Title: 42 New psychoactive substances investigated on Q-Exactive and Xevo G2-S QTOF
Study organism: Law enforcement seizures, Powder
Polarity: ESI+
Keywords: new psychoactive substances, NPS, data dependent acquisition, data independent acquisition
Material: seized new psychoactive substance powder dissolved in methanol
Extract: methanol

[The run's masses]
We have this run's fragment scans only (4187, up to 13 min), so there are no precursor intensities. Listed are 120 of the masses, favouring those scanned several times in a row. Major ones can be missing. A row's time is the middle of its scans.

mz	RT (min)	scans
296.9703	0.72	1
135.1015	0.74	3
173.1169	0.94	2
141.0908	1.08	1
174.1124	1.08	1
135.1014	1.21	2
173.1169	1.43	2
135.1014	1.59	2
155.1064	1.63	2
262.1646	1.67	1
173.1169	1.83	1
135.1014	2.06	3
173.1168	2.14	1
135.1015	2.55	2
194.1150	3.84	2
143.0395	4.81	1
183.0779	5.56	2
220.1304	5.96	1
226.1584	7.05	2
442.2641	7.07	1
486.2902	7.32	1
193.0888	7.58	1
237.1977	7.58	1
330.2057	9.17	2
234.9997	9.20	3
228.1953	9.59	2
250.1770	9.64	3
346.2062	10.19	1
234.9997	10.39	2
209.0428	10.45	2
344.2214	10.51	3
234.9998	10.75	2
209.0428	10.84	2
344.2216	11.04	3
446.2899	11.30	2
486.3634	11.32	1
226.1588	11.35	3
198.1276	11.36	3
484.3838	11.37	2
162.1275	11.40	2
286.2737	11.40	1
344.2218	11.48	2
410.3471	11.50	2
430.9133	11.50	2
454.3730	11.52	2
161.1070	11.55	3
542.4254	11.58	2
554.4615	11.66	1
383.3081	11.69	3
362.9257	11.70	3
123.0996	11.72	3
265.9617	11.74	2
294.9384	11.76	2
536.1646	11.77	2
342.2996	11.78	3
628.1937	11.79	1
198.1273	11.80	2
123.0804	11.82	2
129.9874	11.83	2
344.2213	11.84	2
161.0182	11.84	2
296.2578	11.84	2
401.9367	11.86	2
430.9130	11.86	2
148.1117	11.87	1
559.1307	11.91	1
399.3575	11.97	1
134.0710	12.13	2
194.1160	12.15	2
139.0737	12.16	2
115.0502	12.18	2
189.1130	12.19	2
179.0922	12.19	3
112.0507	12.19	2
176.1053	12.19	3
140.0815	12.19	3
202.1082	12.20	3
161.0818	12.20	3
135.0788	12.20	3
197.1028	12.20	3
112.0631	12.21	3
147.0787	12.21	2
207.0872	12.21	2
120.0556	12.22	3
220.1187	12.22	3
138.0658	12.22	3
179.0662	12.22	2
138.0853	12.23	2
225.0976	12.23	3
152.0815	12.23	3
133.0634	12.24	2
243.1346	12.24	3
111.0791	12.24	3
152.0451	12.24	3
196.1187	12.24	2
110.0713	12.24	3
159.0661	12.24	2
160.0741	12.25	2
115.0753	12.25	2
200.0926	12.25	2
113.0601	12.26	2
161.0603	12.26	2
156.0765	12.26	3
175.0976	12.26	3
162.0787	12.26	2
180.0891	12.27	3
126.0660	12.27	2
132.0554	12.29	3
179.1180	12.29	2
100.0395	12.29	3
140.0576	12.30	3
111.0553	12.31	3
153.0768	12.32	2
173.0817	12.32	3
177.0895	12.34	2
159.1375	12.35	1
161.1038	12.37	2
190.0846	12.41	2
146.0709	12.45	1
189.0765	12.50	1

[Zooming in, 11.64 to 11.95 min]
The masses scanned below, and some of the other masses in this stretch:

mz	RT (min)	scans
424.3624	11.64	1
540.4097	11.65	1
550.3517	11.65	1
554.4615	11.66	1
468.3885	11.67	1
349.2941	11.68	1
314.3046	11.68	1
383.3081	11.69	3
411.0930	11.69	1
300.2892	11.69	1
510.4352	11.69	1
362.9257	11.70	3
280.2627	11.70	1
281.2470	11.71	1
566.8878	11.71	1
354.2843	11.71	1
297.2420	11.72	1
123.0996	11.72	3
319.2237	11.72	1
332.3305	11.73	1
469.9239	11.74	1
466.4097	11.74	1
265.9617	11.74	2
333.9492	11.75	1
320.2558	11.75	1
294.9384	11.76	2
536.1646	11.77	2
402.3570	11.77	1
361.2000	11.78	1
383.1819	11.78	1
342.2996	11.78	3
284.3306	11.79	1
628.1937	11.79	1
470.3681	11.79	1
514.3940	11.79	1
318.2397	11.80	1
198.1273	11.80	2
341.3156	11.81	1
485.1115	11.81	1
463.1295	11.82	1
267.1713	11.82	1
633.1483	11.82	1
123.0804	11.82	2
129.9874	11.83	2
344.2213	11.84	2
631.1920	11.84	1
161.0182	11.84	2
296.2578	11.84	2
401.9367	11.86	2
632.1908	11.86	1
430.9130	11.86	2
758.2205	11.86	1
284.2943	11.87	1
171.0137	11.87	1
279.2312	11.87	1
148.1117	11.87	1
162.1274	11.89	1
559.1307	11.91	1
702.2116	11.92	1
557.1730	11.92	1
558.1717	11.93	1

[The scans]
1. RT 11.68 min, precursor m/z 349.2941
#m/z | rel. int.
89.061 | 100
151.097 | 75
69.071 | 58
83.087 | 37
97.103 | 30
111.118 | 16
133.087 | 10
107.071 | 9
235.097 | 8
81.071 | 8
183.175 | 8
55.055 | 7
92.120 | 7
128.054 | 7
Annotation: Fragments with one fitting formula: 107.071 C4H11O3+, 69.071 C5H9+. Formula: undetermined. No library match.

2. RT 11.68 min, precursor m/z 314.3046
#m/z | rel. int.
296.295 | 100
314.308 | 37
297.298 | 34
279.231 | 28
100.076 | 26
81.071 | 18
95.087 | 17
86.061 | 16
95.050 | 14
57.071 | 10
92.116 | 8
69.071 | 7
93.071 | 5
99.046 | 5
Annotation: Composition C19H40NO2+; not identified further. A better scan would help confirm this.

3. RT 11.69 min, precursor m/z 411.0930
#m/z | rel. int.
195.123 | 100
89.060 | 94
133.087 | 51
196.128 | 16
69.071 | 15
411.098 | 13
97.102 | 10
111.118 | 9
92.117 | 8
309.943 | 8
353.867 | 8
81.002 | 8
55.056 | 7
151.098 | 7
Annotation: Candidate ion formulas, none certain: C19H23O6S2+, score 0.75. Top candidate: [M+H]+ of C19H22O6S2. If C19H23O6S2+: fragment formulas: 151.098 C6H15O4+, 133.087 C6H13O3+, 89.060 C4H9O2+, 81.002 CH5O2S+. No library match.

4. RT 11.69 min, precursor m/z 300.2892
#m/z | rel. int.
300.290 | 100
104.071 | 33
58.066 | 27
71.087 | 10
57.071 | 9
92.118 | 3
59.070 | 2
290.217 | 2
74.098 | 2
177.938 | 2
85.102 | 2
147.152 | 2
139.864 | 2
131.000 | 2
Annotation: Composition C18H38NO2+; not identified further. A better scan would help confirm this. Confidence 0.96.
Peaks: 58.066: C3H8N+ | 74.098: C4H12N+ | 85.102: C6H13+ | 104.071: C4H10NO2+ | 300.290: C18H38NO2+ precursor

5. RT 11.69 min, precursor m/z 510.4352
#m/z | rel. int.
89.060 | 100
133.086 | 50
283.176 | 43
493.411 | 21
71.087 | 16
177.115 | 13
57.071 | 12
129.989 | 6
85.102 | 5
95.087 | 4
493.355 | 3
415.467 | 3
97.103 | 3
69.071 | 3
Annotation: Likely formula C27H56O7 ([M+NH4]+, ion C27H60NO7+). Confidence 0.95. Class: Organooxygen compounds.
Peaks: 85.102: C6H13+ | 283.176: C12H27O7+ | 493.411: C27H57O7+ (NH3 lost)
Candidates for C27H56O7 [M+NH4]+, with the chance of each: CCCCCCCCCCCCCCCOCCOCCOCCOCCOCCOCCO 0.50 | other 0.50

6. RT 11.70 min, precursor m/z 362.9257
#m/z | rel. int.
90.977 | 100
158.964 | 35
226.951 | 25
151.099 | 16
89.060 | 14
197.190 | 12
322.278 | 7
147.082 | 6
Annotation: Likely salt cluster ion. Confidence 0.94.

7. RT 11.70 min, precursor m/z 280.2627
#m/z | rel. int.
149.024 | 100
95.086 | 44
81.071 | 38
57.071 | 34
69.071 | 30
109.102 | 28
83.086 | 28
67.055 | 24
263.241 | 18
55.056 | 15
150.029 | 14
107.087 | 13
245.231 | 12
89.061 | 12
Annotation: Fragments with one fitting formula: 109.102 C8H13+, 95.086 C7H11+, 83.086 C6H11+, 81.071 C6H9+, 69.071 C5H9+, 67.055 C5H7+, 57.071 C4H9+. Formula: undetermined. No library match.

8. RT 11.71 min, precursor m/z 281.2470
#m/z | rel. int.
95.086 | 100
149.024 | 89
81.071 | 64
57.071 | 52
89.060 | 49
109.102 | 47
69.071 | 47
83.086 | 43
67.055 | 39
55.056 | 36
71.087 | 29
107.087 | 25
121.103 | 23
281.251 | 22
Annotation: Composition C18H33O2+; not identified further. Confidence 1.00.
Peaks: 57.071: C4H9+ | 67.055: C5H7+ | 69.071: C5H9+ | 81.071: C6H9+ | 83.086: C6H11+ | 95.086: C7H11+ | 109.102: C8H13+ | 281.251: C18H33O2+ precursor

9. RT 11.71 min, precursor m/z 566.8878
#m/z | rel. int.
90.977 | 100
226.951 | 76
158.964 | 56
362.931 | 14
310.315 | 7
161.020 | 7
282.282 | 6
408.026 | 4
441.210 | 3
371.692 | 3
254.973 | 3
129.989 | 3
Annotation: Likely salt cluster ion. Confidence 0.80.

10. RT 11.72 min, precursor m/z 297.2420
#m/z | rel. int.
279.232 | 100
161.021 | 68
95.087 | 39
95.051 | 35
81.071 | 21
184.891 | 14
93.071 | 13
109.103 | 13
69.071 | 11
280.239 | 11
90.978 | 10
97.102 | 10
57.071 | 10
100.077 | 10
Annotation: Composition C18H33O3+; not identified further.

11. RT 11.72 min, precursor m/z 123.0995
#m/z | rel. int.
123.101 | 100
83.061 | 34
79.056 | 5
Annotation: Best ion formula, uncertain: C8H12N+. The selected precursor is its M+1 isotope peak.

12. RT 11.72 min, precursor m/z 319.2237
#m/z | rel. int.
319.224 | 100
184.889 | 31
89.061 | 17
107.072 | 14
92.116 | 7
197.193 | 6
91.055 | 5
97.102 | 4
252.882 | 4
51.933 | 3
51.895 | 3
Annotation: Composition C18H32NaO3+; not identified further. This ion alone may not settle the call.

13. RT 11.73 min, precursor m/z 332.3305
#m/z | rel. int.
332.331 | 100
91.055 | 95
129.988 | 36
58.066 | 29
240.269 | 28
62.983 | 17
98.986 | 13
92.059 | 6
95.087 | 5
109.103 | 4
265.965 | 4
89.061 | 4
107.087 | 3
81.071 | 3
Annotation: Tentatively Benzyl-dimethyl-tetradecylammonium, CCCCCCCCCCCCCC[N+](C)(C)Cc1ccccc1 or a related isomer (C23H42N, [M]+). Confidence 0.51. Class: Benzene and substituted derivatives. A better scan would help confirm this.
Peaks: 58.066: C3H8N+ | 91.055: C7H7+ | 240.269: C16H34N+ (C7H8 lost) | 332.331: C23H42N+ precursor

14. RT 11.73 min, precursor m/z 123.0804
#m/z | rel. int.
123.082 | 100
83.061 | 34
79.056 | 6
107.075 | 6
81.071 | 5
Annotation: Best ion formula, uncertain: C8H11O+.

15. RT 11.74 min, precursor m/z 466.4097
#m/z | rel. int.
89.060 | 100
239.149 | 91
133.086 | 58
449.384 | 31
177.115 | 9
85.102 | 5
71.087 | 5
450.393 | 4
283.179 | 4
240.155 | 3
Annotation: Tentatively CCCCCCCCCCCCCCCOCCOCCOCCOCCOCCO or a related isomer (C25H52O6, [M+NH4]+). Confidence 0.52. Class: Organooxygen compounds.
Peaks: 239.149: C10H23O6+ | 449.384: C25H53O6+ (NH3 lost)

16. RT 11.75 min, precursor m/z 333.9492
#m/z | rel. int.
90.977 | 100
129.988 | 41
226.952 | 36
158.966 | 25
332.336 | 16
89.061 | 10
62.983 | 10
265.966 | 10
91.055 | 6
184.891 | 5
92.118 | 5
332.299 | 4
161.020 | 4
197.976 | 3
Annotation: Likely inorganic or metal-containing ion. Confidence 0.80.

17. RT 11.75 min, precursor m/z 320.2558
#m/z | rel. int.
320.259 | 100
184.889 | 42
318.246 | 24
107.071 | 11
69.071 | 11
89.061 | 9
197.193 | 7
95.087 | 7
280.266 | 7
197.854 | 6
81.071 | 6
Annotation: Best ion formula, uncertain: C20H34NO2+.

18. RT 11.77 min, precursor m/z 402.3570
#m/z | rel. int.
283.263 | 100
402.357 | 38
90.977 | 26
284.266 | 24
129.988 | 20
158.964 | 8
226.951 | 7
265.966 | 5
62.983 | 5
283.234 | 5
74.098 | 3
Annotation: Best ion formula, uncertain: C23H48NO4+. Confidence 0.60.
Peaks: 283.263: C18H35O2+ | 402.357: C23H48NO4+ precursor
Candidates, with the chance of each: 2-hexadecanoyloxyethyl-bis(2-hydroxyethyl)-methylazanium, CCCCCCCCCCCCCCCC(=O)OCC[N+](C)(CCO)CCO as [M]+ 0.37 | 2-(2-prop-2-enoxyethoxy)ethyl hexadecanoate, C=CCOCCOCCOC(=O)CCCCCCCCCCCCCCC as [M+NH4]+ 0.04 | other 0.59

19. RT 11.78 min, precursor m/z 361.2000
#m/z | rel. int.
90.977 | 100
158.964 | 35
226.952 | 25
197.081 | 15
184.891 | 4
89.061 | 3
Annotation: Best ion formula, uncertain: C21H29O5+. This spectrum alone may not be enough to confirm it. Some main peaks are unassigned, so the spectrum may be mixed.

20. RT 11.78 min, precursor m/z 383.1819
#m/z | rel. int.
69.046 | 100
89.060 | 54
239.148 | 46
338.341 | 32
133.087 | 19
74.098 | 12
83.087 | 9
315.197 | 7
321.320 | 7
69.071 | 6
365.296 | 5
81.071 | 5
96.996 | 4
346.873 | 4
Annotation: Fragments with one fitting formula: 89.060 C4H9O2+, 74.098 C4H12N+, 69.046 C3H5N2+. Commonly read as 89.060 (polyethylene glycol unit), though other structures fit. Formula: undetermined. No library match.

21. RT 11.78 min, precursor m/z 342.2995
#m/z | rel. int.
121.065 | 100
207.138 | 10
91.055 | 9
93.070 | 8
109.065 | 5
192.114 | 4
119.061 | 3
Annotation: Composition C20H40NO3+; not identified further. A better scan would help confirm this. Confidence 0.97.
Peaks: 91.055: C7H7+ | 93.070: C7H9+ | 109.065: C7H9O+ | 121.065: C8H9O+

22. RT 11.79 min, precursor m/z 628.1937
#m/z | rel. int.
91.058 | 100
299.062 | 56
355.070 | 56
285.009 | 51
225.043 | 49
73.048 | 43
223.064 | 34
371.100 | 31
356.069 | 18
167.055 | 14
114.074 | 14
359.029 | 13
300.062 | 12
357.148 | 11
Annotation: Likely siloxane background ion. Confidence 0.95.

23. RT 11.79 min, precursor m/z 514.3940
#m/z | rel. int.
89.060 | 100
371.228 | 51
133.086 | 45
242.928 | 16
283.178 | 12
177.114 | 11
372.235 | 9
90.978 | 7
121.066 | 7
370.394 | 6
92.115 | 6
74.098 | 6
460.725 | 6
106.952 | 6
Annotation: [M+NH4]+ of C25H52O9; best candidate, uncertain: CCCCCCCCCOCCOCCOCCOCCOCCOCCOCCOCCO. Confidence 0.57. Class: Organooxygen compounds. A better scan would help confirm this.
Peaks: 89.060: C4H9O2+ | 121.066: C8H9O+ | 133.086: C6H13O3+ | 371.228: C16H35O9+
Candidates for C25H52O9 [M+NH4]+, with the chance of each: CCCCCCCCCOCCOCCOCCOCCOCCOCCOCCOCCO 0.57 | other 0.43

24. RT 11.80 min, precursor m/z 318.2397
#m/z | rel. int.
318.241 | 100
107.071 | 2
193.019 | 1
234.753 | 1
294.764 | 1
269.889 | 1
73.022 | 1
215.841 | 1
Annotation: Composition C18H33NNaO2+; not identified further. This ion alone may not settle the call.

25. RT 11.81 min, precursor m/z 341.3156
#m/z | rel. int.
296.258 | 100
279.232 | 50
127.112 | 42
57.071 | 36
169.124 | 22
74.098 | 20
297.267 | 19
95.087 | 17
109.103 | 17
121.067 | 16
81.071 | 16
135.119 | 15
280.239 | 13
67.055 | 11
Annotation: Neutral losses: C2H7N to 296.258. Fragments with one fitting formula: 57.071 C4H9+. Candidate ion formulas, none certain: C20H41N2O2+, score 0.31. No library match.

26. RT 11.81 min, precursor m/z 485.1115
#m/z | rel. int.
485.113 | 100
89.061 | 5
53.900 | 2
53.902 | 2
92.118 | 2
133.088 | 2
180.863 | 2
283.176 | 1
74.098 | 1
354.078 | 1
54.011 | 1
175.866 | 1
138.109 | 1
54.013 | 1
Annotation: Composition C23H21F3N2NaO3S+; not identified further. This ion alone may not settle the call.

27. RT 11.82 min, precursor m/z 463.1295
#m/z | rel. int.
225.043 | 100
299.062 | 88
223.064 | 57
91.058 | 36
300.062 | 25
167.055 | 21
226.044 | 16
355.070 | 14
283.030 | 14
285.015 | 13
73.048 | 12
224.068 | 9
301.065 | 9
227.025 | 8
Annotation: Likely siloxane background ion. Confidence 0.99.

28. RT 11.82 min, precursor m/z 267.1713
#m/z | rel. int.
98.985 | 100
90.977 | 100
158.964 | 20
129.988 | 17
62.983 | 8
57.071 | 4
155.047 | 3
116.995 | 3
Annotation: Tentatively Tributyl phosphate, CCCCOP(=O)(OCCCC)OCCCC or a related isomer (C12H27O4P, [M+H]+). Some main peaks are unassigned, so the spectrum may be mixed.

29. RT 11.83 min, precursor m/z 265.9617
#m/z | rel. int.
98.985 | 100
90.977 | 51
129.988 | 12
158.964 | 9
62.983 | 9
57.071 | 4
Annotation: Likely inorganic or metal-containing ion. Confidence 0.80.

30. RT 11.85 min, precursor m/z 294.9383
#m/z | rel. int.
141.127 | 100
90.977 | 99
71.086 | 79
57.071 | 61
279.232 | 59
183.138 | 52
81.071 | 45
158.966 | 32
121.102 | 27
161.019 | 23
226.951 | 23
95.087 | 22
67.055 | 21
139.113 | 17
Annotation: Likely salt cluster ion. A better scan would help confirm this. Confidence 0.78.

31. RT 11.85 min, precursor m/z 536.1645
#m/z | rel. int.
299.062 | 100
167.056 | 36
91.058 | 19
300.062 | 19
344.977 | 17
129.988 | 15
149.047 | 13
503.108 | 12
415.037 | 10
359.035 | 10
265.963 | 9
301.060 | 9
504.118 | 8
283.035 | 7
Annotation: Likely siloxane background ion. Confidence 0.95.

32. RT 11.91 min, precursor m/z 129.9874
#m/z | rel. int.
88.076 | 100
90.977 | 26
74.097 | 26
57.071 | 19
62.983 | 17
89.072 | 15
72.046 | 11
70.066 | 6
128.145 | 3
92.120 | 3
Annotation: Formula: undetermined. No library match.

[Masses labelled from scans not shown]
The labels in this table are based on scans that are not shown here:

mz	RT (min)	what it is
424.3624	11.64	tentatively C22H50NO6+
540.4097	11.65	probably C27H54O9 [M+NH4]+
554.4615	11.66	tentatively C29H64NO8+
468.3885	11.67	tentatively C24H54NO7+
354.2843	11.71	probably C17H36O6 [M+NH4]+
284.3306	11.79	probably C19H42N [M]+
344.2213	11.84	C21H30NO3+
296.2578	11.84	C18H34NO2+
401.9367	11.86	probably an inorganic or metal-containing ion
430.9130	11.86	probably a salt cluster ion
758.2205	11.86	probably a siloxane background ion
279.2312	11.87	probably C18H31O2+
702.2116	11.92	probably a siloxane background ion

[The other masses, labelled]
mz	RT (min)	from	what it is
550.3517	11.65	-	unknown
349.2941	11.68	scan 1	unknown
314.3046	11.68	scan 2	probably C19H40NO2+
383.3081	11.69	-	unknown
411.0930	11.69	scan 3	unknown
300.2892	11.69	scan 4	probably C18H38NO2+
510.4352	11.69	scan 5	probably C27H56O7 [M+NH4]+
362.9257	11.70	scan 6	probably a salt cluster ion
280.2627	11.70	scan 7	unknown
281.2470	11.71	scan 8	C18H33O2+
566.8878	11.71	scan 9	probably a salt cluster ion
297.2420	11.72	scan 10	probably C18H33O3+
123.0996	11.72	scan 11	perhaps an isotope peak of C8H12N+
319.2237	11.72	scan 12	probably C18H32NaO3+
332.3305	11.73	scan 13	tentatively Benzyl-dimethyl-tetradecylammonium or an isomer, C23H42N [M]+, usually a lab contaminant
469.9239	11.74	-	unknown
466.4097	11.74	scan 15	tentatively CCCCCCCCCCCCCCCOCCOCCOCCOCCOCCO or an isomer, C25H52O6 [M+NH4]+, usually a lab contaminant
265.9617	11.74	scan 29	probably an inorganic or metal-containing ion
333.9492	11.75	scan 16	probably an inorganic or metal-containing ion
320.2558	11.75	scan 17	tentatively C20H34NO2+
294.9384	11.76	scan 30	probably a salt cluster ion
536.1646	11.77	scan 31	probably a siloxane background ion
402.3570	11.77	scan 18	tentatively C23H48NO4+
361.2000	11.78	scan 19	tentatively C21H29O5+ (the spectrum may be mixed)
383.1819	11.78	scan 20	unknown
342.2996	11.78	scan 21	probably C20H40NO3+
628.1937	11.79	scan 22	probably a siloxane background ion
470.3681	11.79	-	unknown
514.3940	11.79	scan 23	tentatively CCCCCCCCCOCCOCCOCCOCCOCCOCCOCCOCCO, C25H52O9 [M+NH4]+, usually a lab contaminant
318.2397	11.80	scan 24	probably C18H33NNaO2+
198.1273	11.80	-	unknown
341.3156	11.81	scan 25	unknown
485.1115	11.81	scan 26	probably C23H21F3N2NaO3S+
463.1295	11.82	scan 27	probably a siloxane background ion
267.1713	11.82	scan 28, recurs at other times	tentatively Tributyl phosphate or an isomer, C12H27O4P [M+H]+ (the spectrum may be mixed), usually a lab contaminant (perhaps background, or a peak's tail)
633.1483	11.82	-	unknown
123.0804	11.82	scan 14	tentatively C8H11O+
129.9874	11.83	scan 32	unknown
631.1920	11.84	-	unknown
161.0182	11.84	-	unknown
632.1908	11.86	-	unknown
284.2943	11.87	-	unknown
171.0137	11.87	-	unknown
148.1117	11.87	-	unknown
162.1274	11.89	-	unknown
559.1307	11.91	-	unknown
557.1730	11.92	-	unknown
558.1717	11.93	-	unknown